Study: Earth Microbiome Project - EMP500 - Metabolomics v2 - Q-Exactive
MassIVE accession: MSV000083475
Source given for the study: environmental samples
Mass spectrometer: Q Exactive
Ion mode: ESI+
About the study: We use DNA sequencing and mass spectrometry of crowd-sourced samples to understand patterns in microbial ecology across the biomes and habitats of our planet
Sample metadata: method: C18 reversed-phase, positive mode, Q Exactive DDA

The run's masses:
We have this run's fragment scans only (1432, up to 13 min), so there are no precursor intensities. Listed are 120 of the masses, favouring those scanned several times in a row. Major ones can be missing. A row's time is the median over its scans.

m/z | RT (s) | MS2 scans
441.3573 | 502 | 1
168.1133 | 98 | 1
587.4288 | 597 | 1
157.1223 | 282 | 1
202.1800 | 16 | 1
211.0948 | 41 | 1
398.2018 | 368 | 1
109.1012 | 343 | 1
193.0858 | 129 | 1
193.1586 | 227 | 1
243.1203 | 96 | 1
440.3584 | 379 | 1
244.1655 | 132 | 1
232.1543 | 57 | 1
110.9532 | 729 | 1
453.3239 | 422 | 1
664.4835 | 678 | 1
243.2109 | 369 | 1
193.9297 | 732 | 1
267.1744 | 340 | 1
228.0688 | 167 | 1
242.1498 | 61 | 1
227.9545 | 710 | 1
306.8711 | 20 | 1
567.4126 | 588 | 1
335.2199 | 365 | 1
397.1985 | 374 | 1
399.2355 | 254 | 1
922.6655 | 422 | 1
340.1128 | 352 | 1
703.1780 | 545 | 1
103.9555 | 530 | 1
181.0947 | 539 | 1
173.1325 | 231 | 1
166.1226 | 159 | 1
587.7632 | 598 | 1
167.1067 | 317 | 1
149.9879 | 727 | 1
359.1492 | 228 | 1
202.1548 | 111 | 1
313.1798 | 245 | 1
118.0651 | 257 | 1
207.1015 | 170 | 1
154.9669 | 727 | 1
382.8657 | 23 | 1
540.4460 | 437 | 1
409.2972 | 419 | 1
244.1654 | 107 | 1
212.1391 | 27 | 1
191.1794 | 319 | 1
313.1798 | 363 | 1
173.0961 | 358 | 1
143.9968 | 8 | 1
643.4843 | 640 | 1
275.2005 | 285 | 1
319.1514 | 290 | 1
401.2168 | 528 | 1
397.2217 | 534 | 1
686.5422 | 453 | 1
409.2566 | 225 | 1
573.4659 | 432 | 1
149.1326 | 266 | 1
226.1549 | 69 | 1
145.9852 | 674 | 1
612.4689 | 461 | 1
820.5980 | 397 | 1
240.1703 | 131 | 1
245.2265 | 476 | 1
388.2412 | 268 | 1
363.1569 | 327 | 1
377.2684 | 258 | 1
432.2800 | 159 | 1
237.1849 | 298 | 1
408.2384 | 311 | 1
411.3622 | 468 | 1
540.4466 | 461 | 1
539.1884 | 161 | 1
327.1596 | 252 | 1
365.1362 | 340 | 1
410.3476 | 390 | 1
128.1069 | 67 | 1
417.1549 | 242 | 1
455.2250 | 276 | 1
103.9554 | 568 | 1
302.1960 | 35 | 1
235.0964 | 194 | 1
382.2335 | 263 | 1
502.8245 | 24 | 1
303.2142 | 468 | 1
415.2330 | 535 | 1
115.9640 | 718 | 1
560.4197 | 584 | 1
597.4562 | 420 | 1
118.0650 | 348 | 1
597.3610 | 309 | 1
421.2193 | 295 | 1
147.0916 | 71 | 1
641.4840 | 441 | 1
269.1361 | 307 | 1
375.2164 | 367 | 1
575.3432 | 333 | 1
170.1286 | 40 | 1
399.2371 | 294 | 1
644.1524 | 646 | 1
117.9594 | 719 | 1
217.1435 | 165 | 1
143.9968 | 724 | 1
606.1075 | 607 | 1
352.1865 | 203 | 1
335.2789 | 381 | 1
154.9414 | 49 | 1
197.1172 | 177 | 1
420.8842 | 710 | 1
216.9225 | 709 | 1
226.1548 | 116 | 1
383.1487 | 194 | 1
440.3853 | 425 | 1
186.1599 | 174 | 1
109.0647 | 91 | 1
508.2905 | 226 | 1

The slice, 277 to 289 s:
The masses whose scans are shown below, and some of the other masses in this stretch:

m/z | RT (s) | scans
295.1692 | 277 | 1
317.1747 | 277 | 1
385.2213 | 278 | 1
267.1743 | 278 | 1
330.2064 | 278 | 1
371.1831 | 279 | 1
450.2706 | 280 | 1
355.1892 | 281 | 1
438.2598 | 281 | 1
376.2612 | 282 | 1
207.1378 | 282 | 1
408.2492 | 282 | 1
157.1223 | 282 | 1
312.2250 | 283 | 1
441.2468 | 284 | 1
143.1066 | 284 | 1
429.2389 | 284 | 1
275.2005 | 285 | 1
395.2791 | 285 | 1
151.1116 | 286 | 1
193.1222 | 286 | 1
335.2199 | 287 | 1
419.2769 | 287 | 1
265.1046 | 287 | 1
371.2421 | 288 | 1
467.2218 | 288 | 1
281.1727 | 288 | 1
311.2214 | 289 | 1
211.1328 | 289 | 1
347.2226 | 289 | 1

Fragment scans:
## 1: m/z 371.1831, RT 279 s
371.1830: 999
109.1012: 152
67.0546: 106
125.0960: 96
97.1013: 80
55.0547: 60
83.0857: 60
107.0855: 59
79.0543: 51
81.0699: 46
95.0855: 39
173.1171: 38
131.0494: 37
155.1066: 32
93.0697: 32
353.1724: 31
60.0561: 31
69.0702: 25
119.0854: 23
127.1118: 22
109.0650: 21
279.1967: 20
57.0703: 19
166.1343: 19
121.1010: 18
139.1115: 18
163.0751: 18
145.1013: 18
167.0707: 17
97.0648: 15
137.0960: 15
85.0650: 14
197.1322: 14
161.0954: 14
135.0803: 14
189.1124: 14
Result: C20H28NaO5+; most likely C20H28O5 as [M+Na]+. No structure assigned. Estimated probability 0.91.
Annotated peaks:
- 55.0547 C4H7+
- 57.0703 C4H9+
- 67.0546 C5H7+
- 69.0702 C5H9+
- 79.0543 C6H7+
- 81.0699 C6H9+
- 83.0857 C6H11+
- 85.0650 C5H9O+
- 93.0697 C7H9+
- 95.0855 C7H11+
- 97.0648 C6H9O+
- 97.1013 C7H13+
- 107.0855 C8H11+
- 109.0650 C7H9O+
- 109.1012 C8H13+
- 119.0854 C9H11+
- 121.1010 C9H13+
- 125.0960 C8H13O+
- 127.1118 C8H15O+
- 131.0494 C9H7O+
- 135.0803 C9H11O+
- 137.0960 C9H13O+
- 139.1115 C9H15O+
- 145.1013 C11H13+
- 155.1066 C9H15O2+
- 161.0954 C11H13O+
- 163.0751 C10H11O2+
- 167.0707 C9H11O3+
- 173.1171 C9H17O3+
- 189.1124 C9H17O4+
- 197.1322 C15H17+
- 353.1724 C20H26NaO4+
- 371.1830 C20H28NaO5+ precursor

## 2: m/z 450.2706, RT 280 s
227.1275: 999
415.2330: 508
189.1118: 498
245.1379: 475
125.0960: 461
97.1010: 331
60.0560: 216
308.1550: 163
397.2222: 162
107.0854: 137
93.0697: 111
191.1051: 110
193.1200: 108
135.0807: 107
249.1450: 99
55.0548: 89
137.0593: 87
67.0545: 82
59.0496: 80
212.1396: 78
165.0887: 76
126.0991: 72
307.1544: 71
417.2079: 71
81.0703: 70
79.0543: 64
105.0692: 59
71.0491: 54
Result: Tentative composition C21H40NO9+.
Annotated peaks:
- 55.0548 C4H7+
- 59.0496 C3H7O+
- 67.0545 C5H7+
- 71.0491 C4H7O+
- 79.0543 C6H7+
- 81.0703 C6H9+
- 93.0697 C7H9+
- 97.1010 C7H13+
- 105.0692 C8H9+
- 107.0854 C8H11+
- 125.0960 C8H13O+
- 135.0807 C9H11O+
- 137.0593 C8H9O2+
- 189.1118 C9H17O4+
- 227.1275 C12H19O4+
- 245.1379 C12H21O5+
- 397.2222 C21H33O7+
- 415.2330 C21H35O8+

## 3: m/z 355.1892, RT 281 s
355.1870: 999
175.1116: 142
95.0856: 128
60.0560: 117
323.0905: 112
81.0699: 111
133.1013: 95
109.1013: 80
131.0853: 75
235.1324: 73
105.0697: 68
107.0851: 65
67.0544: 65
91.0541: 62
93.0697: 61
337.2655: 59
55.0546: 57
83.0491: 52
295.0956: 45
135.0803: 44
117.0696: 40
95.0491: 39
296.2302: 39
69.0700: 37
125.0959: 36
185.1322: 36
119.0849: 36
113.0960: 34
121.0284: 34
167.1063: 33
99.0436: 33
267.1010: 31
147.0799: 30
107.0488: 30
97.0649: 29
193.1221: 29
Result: Fragments with one fitting formula: 147.0799 C10H11O+, 135.0803 C9H11O+, 133.1013 C10H13+, 131.0853 C10H11+, 125.0959 C8H13O+, 117.0696 C9H9+, 113.0960 C7H13O+, 109.1013 C8H13+, 107.0851 C8H11+, 107.0488 C7H7O+, 105.0697 C8H9+, 99.0436 C5H7O2+, 97.0649 C6H9O+, 95.0856 C7H11+, 95.0491 C6H7O+, 93.0697 C7H9+, 91.0541 C7H7+, 83.0491 C5H7O+, 81.0699 C6H9+, 69.0700 C5H9+, 67.0544 C5H7+, 55.0546 C4H7+. Formula: undetermined. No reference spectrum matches.

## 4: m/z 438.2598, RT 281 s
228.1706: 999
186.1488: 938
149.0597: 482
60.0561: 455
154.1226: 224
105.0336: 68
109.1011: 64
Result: Tentative composition C22H36N3O6+. Estimated probability 0.51.
Annotated peaks:
- 105.0336 C7H5O+
- 109.1011 C8H13+
- 149.0597 C9H9O2+
- 154.1226 C9H16NO+
- 186.1488 C10H20NO2+
- 228.1706 C11H22N3O2+

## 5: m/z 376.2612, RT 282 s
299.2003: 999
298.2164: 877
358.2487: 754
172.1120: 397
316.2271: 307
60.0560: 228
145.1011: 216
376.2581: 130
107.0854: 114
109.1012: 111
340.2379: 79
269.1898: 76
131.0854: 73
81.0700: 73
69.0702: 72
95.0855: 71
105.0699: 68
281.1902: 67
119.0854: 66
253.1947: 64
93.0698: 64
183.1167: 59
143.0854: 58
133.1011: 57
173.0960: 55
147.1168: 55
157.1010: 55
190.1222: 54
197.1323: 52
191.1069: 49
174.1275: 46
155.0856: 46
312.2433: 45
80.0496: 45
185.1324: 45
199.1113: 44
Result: Fragments with one fitting formula: 172.1120 C12H14N+, 157.1010 C12H13+, 147.1168 C11H15+, 145.1011 C11H13+, 143.0854 C11H11+, 133.1011 C10H13+, 131.0854 C10H11+, 119.0854 C9H11+, 109.1012 C8H13+, 107.0854 C8H11+, 105.0699 C8H9+, 95.0855 C7H11+, 93.0698 C7H9+, 81.0700 C6H9+, 69.0702 C5H9+. Formula: undetermined. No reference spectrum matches.

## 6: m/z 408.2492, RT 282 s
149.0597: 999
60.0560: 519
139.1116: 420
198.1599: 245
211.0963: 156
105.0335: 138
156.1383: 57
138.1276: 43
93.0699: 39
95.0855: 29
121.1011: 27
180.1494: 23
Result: Tentative composition C21H34N3O5+. Estimated probability 0.63.
Annotated peaks:
- 105.0335 C7H5O+
- 138.1276 C9H16N+
- 139.1116 C9H15O+
- 149.0597 C9H9O2+
- 156.1383 C9H18NO+
- 198.1599 C10H20N3O+
- 211.0963 C11H15O4+

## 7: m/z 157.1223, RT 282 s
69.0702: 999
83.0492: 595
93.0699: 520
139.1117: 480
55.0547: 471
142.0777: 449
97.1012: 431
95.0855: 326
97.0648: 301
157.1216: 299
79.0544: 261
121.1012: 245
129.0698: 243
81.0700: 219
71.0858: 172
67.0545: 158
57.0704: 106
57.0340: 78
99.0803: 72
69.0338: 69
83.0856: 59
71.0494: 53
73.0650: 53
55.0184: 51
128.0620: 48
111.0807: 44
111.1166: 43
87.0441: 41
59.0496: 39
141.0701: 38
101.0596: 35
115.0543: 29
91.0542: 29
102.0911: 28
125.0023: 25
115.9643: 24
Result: C9H17O2+; most likely C9H16O2 as [M+H]+. No structure assigned. Estimated probability 0.90.
Annotated peaks:
- 55.0184 C3H3O+
- 55.0547 C4H7+
- 57.0340 C3H5O+
- 57.0704 C4H9+
- 67.0545 C5H7+
- 69.0338 C4H5O+
- 69.0702 C5H9+
- 71.0494 C4H7O+
- 71.0858 C5H11+
- 73.0650 C4H9O+
- 79.0544 C6H7+
- 81.0700 C6H9+
- 83.0492 C5H7O+
- 83.0856 C6H11+
- 87.0441 C4H7O2+
- 93.0699 C7H9+
- 95.0855 C7H11+
- 97.0648 C6H9O+
- 97.1012 C7H13+
- 99.0803 C6H11O+
- 111.0807 C7H11O+
- 111.1166 C8H15+
- 121.1012 C9H13+
- 139.1117 C9H15O+
- 157.1216 C9H17O2+ precursor
Possible structures for C9H16O2 [M+H]+ (probability):
- Delta-nonalactone, CCCCC1CCCC(=O)O1 (0.15)
- -Nonanolactone, CCCCCC1CCC(=O)O1 (0.14)
- 3-Methyl-4-octanolide, CCCCC1OC(=O)CC1C (0.05)
- 4-Hydroxynonenal, CCCCCC(O)C=CC=O (0.03)
- not listed (0.63)

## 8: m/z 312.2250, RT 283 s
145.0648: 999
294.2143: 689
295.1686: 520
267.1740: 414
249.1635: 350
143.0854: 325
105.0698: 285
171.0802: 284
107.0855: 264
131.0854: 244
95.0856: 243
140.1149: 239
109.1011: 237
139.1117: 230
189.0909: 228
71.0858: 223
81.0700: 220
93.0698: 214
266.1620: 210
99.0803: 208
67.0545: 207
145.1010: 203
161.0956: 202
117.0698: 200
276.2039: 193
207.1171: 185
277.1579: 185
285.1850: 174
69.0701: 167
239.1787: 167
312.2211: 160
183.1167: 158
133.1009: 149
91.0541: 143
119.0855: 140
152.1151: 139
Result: Tentative composition C18H31O4+. What was isolated is the M+1 isotope of that ion. Estimated probability 0.84.

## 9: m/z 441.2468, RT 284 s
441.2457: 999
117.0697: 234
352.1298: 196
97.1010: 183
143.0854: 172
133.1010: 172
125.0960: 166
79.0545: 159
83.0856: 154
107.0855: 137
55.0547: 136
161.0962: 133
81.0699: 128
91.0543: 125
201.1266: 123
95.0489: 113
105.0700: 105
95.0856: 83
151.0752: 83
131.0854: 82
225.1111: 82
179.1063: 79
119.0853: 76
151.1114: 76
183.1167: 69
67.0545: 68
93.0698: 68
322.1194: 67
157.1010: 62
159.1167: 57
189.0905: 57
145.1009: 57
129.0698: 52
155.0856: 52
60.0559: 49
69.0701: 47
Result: Tentative composition C21H38NaO8+. This ion alone may not settle the call. Estimated probability 0.55.
Annotated peaks:
- 55.0547 C4H7+
- 67.0545 C5H7+
- 69.0701 C5H9+
- 79.0545 C6H7+
- 81.0699 C6H9+
- 83.0856 C6H11+
- 91.0543 C7H7+
- 93.0698 C7H9+
- 95.0489 C6H7O+
- 95.0856 C7H11+
- 97.1010 C7H13+
- 105.0700 C8H9+
- 107.0855 C8H11+
- 117.0697 C9H9+
- 119.0853 C9H11+
- 125.0960 C8H13O+
- 129.0698 C10H9+
- 131.0854 C10H11+
- 133.1010 C10H13+
- 143.0854 C11H11+
- 145.1009 C11H13+
- 151.0752 C9H11O2+
- 151.1114 C10H15O+
- 155.0856 C12H11+
- 157.1010 C12H13+
- 159.1167 C12H15+
- 161.0962 C11H13O+
- 179.1063 C11H15O2+
- 183.1167 C14H15+
- 189.0905 C12H13O2+
- 201.1266 C14H17O+
- 225.1111 C12H17O4+
- 441.2457 C21H38NaO8+ precursor

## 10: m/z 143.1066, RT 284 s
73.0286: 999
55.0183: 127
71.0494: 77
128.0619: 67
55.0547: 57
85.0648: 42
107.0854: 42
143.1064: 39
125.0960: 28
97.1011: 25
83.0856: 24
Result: The ion is C8H15O2+. Estimated probability 1.00.
Annotated peaks:
- 55.0183 C3H3O+
- 55.0547 C4H7+
- 71.0494 C4H7O+
- 73.0286 C3H5O2+
- 85.0648 C5H9O+
- 107.0854 C8H11+
- 143.1064 C8H15O2+ precursor

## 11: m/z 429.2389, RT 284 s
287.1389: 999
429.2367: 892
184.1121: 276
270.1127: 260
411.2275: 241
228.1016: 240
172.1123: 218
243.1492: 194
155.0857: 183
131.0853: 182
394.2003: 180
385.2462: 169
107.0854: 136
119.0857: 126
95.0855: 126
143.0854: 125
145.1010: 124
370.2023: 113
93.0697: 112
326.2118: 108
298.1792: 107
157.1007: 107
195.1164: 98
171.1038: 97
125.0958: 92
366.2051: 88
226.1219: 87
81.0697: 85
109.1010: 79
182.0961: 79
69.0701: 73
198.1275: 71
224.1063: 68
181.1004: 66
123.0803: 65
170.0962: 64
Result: The ion is C24H33N2O5+. Estimated probability 0.99.
Annotated peaks:
- 69.0701 C5H9+
- 81.0697 C6H9+
- 93.0697 C7H9+
- 95.0855 C7H11+
- 107.0854 C8H11+
- 109.1010 C8H13+
- 119.0857 C9H11+
- 123.0803 C8H11O+
- 125.0958 C8H13O+
- 131.0853 C10H11+
- 143.0854 C11H11+
- 145.1010 C11H13+
- 155.0857 C12H11+
- 157.1007 C12H13+
- 170.0962 C12H12N+
- 172.1123 C12H14N+
- 181.1004 C14H13+
- 182.0961 C13H12N+
- 184.1121 C13H14N+
- 195.1164 C15H15+
- 198.1275 C14H16N+
- 224.1063 C15H14NO+
- 226.1219 C15H16NO+
- 228.1016 C14H14NO2+
- 243.1492 C15H19N2O+
- 270.1127 C16H16NO3+
- 287.1389 C16H19N2O3+
- 298.1792 C19H24NO2+
- 326.2118 C21H28NO2+
- 366.2051 C23H28NO3+
- 370.2023 C22H28NO4+
- 394.2003 C24H28NO4+
- 411.2275 C24H31N2O4+
- 429.2367 C24H33N2O5+ precursor

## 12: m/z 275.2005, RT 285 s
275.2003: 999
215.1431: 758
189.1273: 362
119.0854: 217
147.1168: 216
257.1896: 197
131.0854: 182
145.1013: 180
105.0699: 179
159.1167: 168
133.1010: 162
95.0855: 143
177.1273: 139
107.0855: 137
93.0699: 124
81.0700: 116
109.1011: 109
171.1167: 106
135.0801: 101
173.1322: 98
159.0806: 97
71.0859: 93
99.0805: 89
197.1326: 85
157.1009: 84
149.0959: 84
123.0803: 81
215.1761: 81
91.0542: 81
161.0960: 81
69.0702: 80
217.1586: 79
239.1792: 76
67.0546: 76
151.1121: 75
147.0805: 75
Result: The ion is C18H27O2+. Estimated probability 1.00.
Annotated peaks:
- 67.0546 C5H7+
- 69.0702 C5H9+
- 71.0859 C5H11+
- 81.0700 C6H9+
- 91.0542 C7H7+
- 93.0699 C7H9+
- 95.0855 C7H11+
- 99.0805 C6H11O+
- 105.0699 C8H9+
- 107.0855 C8H11+
- 109.1011 C8H13+
- 119.0854 C9H11+
- 123.0803 C8H11O+
- 131.0854 C10H11+
- 133.1010 C10H13+
- 135.0801 C9H11O+
- 145.1013 C11H13+
- 147.0805 C10H11O+
- 147.1168 C11H15+
- 149.0959 C10H13O+
- 151.1121 C10H15O+
- 157.1009 C12H13+
- 159.0806 C11H11O+
- 159.1167 C12H15+
- 161.0960 C11H13O+
- 171.1167 C13H15+
- 173.1322 C13H17+
- 177.1273 C12H17O+
- 189.1273 C13H17O+
- 197.1326 C15H17+
- 215.1431 C15H19O+
- 217.1586 C15H21O+
- 239.1792 C18H23+
- 257.1896 C18H25O+
- 275.2003 C18H27O2+ precursor

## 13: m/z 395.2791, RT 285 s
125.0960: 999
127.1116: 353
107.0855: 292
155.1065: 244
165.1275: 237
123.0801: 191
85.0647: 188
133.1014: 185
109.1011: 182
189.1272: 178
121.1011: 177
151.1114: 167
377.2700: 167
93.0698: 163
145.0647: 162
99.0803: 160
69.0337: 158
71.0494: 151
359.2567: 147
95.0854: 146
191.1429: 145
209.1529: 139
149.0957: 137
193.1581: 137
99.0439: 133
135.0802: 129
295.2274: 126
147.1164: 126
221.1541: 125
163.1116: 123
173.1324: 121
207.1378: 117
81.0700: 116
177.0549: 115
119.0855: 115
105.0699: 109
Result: The ion is C23H39O5+. Estimated probability 0.98.
Annotated peaks:
- 69.0337 C4H5O+
- 71.0494 C4H7O+
- 81.0700 C6H9+
- 85.0647 C5H9O+
- 93.0698 C7H9+
- 95.0854 C7H11+
- 99.0439 C5H7O2+
- 99.0803 C6H11O+
- 105.0699 C8H9+
- 107.0855 C8H11+
- 109.1011 C8H13+
- 119.0855 C9H11+
- 121.1011 C9H13+
- 123.0801 C8H11O+
- 125.0960 C8H13O+
- 127.1116 C8H15O+
- 133.1014 C10H13+
- 135.0802 C9H11O+
- 145.0647 C10H9O+
- 147.1164 C11H15+
- 149.0957 C10H13O+
- 151.1114 C10H15O+
- 155.1065 C9H15O2+
- 163.1116 C11H15O+
- 165.1275 C11H17O+
- 173.1324 C13H17+
- 177.0549 C10H9O3+
- 189.1272 C13H17O+
- 191.1429 C13H19O+
- 193.1581 C13H21O+
- 207.1378 C13H19O2+
- 209.1529 C13H21O2+
- 221.1541 C14H21O2+
- 295.2274 C18H31O3+

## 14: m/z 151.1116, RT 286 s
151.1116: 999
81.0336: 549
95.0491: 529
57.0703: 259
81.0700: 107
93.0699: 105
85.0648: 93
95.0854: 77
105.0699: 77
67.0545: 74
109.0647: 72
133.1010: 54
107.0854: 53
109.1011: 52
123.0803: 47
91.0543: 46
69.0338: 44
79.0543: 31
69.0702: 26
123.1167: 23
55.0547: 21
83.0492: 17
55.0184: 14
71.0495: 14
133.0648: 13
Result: The ion is C10H15O+. Estimated probability 1.00.
Annotated peaks:
- 57.0703 C4H9+
- 67.0545 C5H7+
- 69.0338 C4H5O+
- 69.0702 C5H9+
- 79.0543 C6H7+
- 81.0336 C5H5O+
- 81.0700 C6H9+
- 85.0648 C5H9O+
- 91.0543 C7H7+
- 93.0699 C7H9+
- 95.0491 C6H7O+
- 95.0854 C7H11+
- 105.0699 C8H9+
- 107.0854 C8H11+
- 109.0647 C7H9O+
- 109.1011 C8H13+
- 123.0803 C8H11O+
- 123.1167 C9H15+
- 133.1010 C10H13+
- 151.1116 C10H15O+ precursor

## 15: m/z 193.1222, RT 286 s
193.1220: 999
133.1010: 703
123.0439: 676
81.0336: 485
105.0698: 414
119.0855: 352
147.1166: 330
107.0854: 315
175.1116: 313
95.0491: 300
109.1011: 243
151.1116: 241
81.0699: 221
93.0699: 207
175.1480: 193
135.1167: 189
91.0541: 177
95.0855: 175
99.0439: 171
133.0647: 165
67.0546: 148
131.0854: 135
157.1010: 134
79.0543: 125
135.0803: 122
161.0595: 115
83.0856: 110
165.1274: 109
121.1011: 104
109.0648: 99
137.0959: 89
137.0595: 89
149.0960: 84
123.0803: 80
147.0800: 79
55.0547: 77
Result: The ion is C12H17O2+. Estimated probability 1.00.
Annotated peaks:
- 55.0547 C4H7+
- 67.0546 C5H7+
- 79.0543 C6H7+
- 81.0336 C5H5O+
- 81.0699 C6H9+
- 83.0856 C6H11+
- 91.0541 C7H7+
- 93.0699 C7H9+
- 95.0491 C6H7O+
- 95.0855 C7H11+
- 99.0439 C5H7O2+
- 105.0698 C8H9+
- 107.0854 C8H11+
- 109.0648 C7H9O+
- 109.1011 C8H13+
- 119.0855 C9H11+
- 121.1011 C9H13+
- 123.0439 C7H7O2+
- 123.0803 C8H11O+
- 131.0854 C10H11+
- 133.0647 C9H9O+
- 133.1010 C10H13+
- 135.0803 C9H11O+
- 135.1167 C10H15+
- 137.0595 C8H9O2+
- 137.0959 C9H13O+
- 147.0800 C10H11O+
- 147.1166 C11H15+
- 149.0960 C10H13O+
- 151.1116 C10H15O+
- 157.1010 C12H13+
- 165.1274 C11H17O+
- 175.1116 C12H15O+
- 193.1220 C12H17O2+ precursor

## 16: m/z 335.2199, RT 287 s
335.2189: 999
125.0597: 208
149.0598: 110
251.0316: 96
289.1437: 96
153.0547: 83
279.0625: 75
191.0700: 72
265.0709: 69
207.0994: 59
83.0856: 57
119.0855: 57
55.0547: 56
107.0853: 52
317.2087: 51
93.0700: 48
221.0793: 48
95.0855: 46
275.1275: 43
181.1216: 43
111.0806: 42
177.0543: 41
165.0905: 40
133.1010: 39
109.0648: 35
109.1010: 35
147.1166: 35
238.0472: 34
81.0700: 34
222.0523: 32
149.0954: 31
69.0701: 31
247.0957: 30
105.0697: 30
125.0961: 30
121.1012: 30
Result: Tentative composition C18H32NaO4+. A better scan would help confirm this. Estimated probability 0.74.
Annotated peaks:
- 55.0547 C4H7+
- 69.0701 C5H9+
- 81.0700 C6H9+
- 83.0856 C6H11+
- 93.0700 C7H9+
- 95.0855 C7H11+
- 105.0697 C8H9+
- 107.0853 C8H11+
- 109.0648 C7H9O+
- 109.1010 C8H13+
- 111.0806 C7H11O+
- 119.0855 C9H11+
- 121.1012 C9H13+
- 125.0597 C7H9O2+
- 125.0961 C8H13O+
- 133.1010 C10H13+
- 147.1166 C11H15+
- 149.0598 C9H9O2+
- 149.0954 C10H13O+
- 153.0547 C8H9O3+
- 165.0905 C10H13O2+
- 181.1216 C11H17O2+
- 207.0994 C10H16NaO3+
- 221.0793 C10H14NaO4+
- 317.2087 C18H30NaO3+
- 335.2189 C18H32NaO4+ precursor

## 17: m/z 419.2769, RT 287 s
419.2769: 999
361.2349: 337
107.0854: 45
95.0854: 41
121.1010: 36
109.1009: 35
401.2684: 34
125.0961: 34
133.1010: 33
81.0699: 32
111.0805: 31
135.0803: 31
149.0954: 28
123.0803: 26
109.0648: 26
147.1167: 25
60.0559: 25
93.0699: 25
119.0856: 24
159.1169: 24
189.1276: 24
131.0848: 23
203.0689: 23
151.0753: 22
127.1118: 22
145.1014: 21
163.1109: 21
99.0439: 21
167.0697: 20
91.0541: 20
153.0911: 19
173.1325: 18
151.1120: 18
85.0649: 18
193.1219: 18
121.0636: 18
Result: C23H40NaO5+; most likely C23H40O5 as [M+Na]+. No structure assigned. Estimated probability 0.79.
Annotated peaks:
- 81.0699 C6H9+
- 85.0649 C5H9O+
- 91.0541 C7H7+
- 93.0699 C7H9+
- 95.0854 C7H11+
- 99.0439 C5H7O2+
- 107.0854 C8H11+
- 109.0648 C7H9O+
- 109.1009 C8H13+
- 111.0805 C7H11O+
- 119.0856 C9H11+
- 121.1010 C9H13+
- 123.0803 C8H11O+
- 125.0961 C8H13O+
- 127.1118 C8H15O+
- 131.0848 C10H11+
- 133.1010 C10H13+
- 135.0803 C9H11O+
- 145.1014 C11H13+
- 147.1167 C11H15+
- 149.0954 C10H13O+
- 151.0753 C9H11O2+
- 151.1120 C10H15O+
- 153.0911 C9H13O2+
- 159.1169 C12H15+
- 163.1109 C11H15O+
- 167.0697 C9H11O3+
- 173.1325 C13H17+
- 189.1276 C13H17O+
- 193.1219 C12H17O2+
- 361.2349 C20H34NaO4+
- 419.2769 C23H40NaO5+ precursor
Possible structures for C23H40O5 [M+Na]+ (probability):
- CC1CCC2C3(C)COC(C)(C)OC3CCC2(C)C12CCC(CO)(CCO)O2 (0.23)
- CC(C)C12CCC3C4(C)CCCC(C)(CO)C4C(CO)C3(O)C1OC(C)(C)O2 (0.05)
- CC1(C)OCC(C2(C)CCC3C4(C)CCCC(C)(C)C4C(O)C(O)C3(C)O2)O1 (0.05)
- not listed (0.67)

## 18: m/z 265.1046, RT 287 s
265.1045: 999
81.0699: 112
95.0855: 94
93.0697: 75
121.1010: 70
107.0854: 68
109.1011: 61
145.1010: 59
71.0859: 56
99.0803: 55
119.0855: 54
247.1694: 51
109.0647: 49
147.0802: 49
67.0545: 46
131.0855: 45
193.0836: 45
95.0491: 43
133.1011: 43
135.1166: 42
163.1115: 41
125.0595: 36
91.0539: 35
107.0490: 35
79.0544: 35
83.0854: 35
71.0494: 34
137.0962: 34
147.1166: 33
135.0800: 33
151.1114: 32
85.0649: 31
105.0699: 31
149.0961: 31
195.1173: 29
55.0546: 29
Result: C12H18NaO5+; most likely C12H18O5 as [M+Na]+. No structure assigned. Estimated probability 0.89.
Annotated peaks:
- 55.0546 C4H7+
- 67.0545 C5H7+
- 71.0494 C4H7O+
- 71.0859 C5H11+
- 79.0544 C6H7+
- 81.0699 C6H9+
- 83.0854 C6H11+
- 85.0649 C5H9O+
- 91.0539 C7H7+
- 93.0697 C7H9+
- 95.0491 C6H7O+
- 95.0855 C7H11+
- 99.0803 C6H11O+
- 105.0699 C8H9+
- 107.0490 C7H7O+
- 107.0854 C8H11+
- 109.0647 C7H9O+
- 109.1011 C8H13+
- 119.0855 C9H11+
- 121.1010 C9H13+
- 125.0595 C7H9O2+
- 131.0855 C10H11+
- 133.1011 C10H13+
- 135.0800 C9H11O+
- 135.1166 C10H15+
- 137.0962 C9H13O+
- 145.1010 C11H13+
- 147.0802 C10H11O+
- 147.1166 C11H15+
- 149.0961 C10H13O+
- 151.1114 C10H15O+
- 163.1115 C11H15O+
- 193.0836 C9H14NaO3+
- 265.1045 C12H18NaO5+ precursor

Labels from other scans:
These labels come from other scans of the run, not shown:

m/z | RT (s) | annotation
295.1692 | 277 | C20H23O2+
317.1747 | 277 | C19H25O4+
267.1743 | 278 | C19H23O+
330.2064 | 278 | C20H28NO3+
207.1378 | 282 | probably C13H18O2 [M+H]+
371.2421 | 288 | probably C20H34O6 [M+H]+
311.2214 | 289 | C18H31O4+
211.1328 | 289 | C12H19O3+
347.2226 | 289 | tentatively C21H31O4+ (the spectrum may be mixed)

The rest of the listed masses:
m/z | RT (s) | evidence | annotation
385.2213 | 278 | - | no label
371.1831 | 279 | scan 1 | probably C20H28O5 [M+Na]+
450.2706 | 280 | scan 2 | tentatively C21H40NO9+
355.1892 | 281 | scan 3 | no label
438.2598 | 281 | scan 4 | tentatively C22H36N3O6+
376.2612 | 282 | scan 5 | no label
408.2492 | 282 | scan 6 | tentatively C21H34N3O5+
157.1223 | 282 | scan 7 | probably C9H16O2 [M+H]+
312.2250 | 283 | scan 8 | perhaps an isotope peak of C18H31O4+
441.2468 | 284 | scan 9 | tentatively C21H38NaO8+
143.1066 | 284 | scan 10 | C8H15O2+
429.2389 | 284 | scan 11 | C24H33N2O5+
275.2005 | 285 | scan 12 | C18H27O2+
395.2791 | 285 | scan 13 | C23H39O5+
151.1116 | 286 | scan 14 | C10H15O+
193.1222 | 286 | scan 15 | C12H17O2+
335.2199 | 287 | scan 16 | tentatively C18H32NaO4+
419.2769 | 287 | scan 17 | probably C23H40O5 [M+Na]+
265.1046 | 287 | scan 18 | probably C12H18O5 [M+Na]+
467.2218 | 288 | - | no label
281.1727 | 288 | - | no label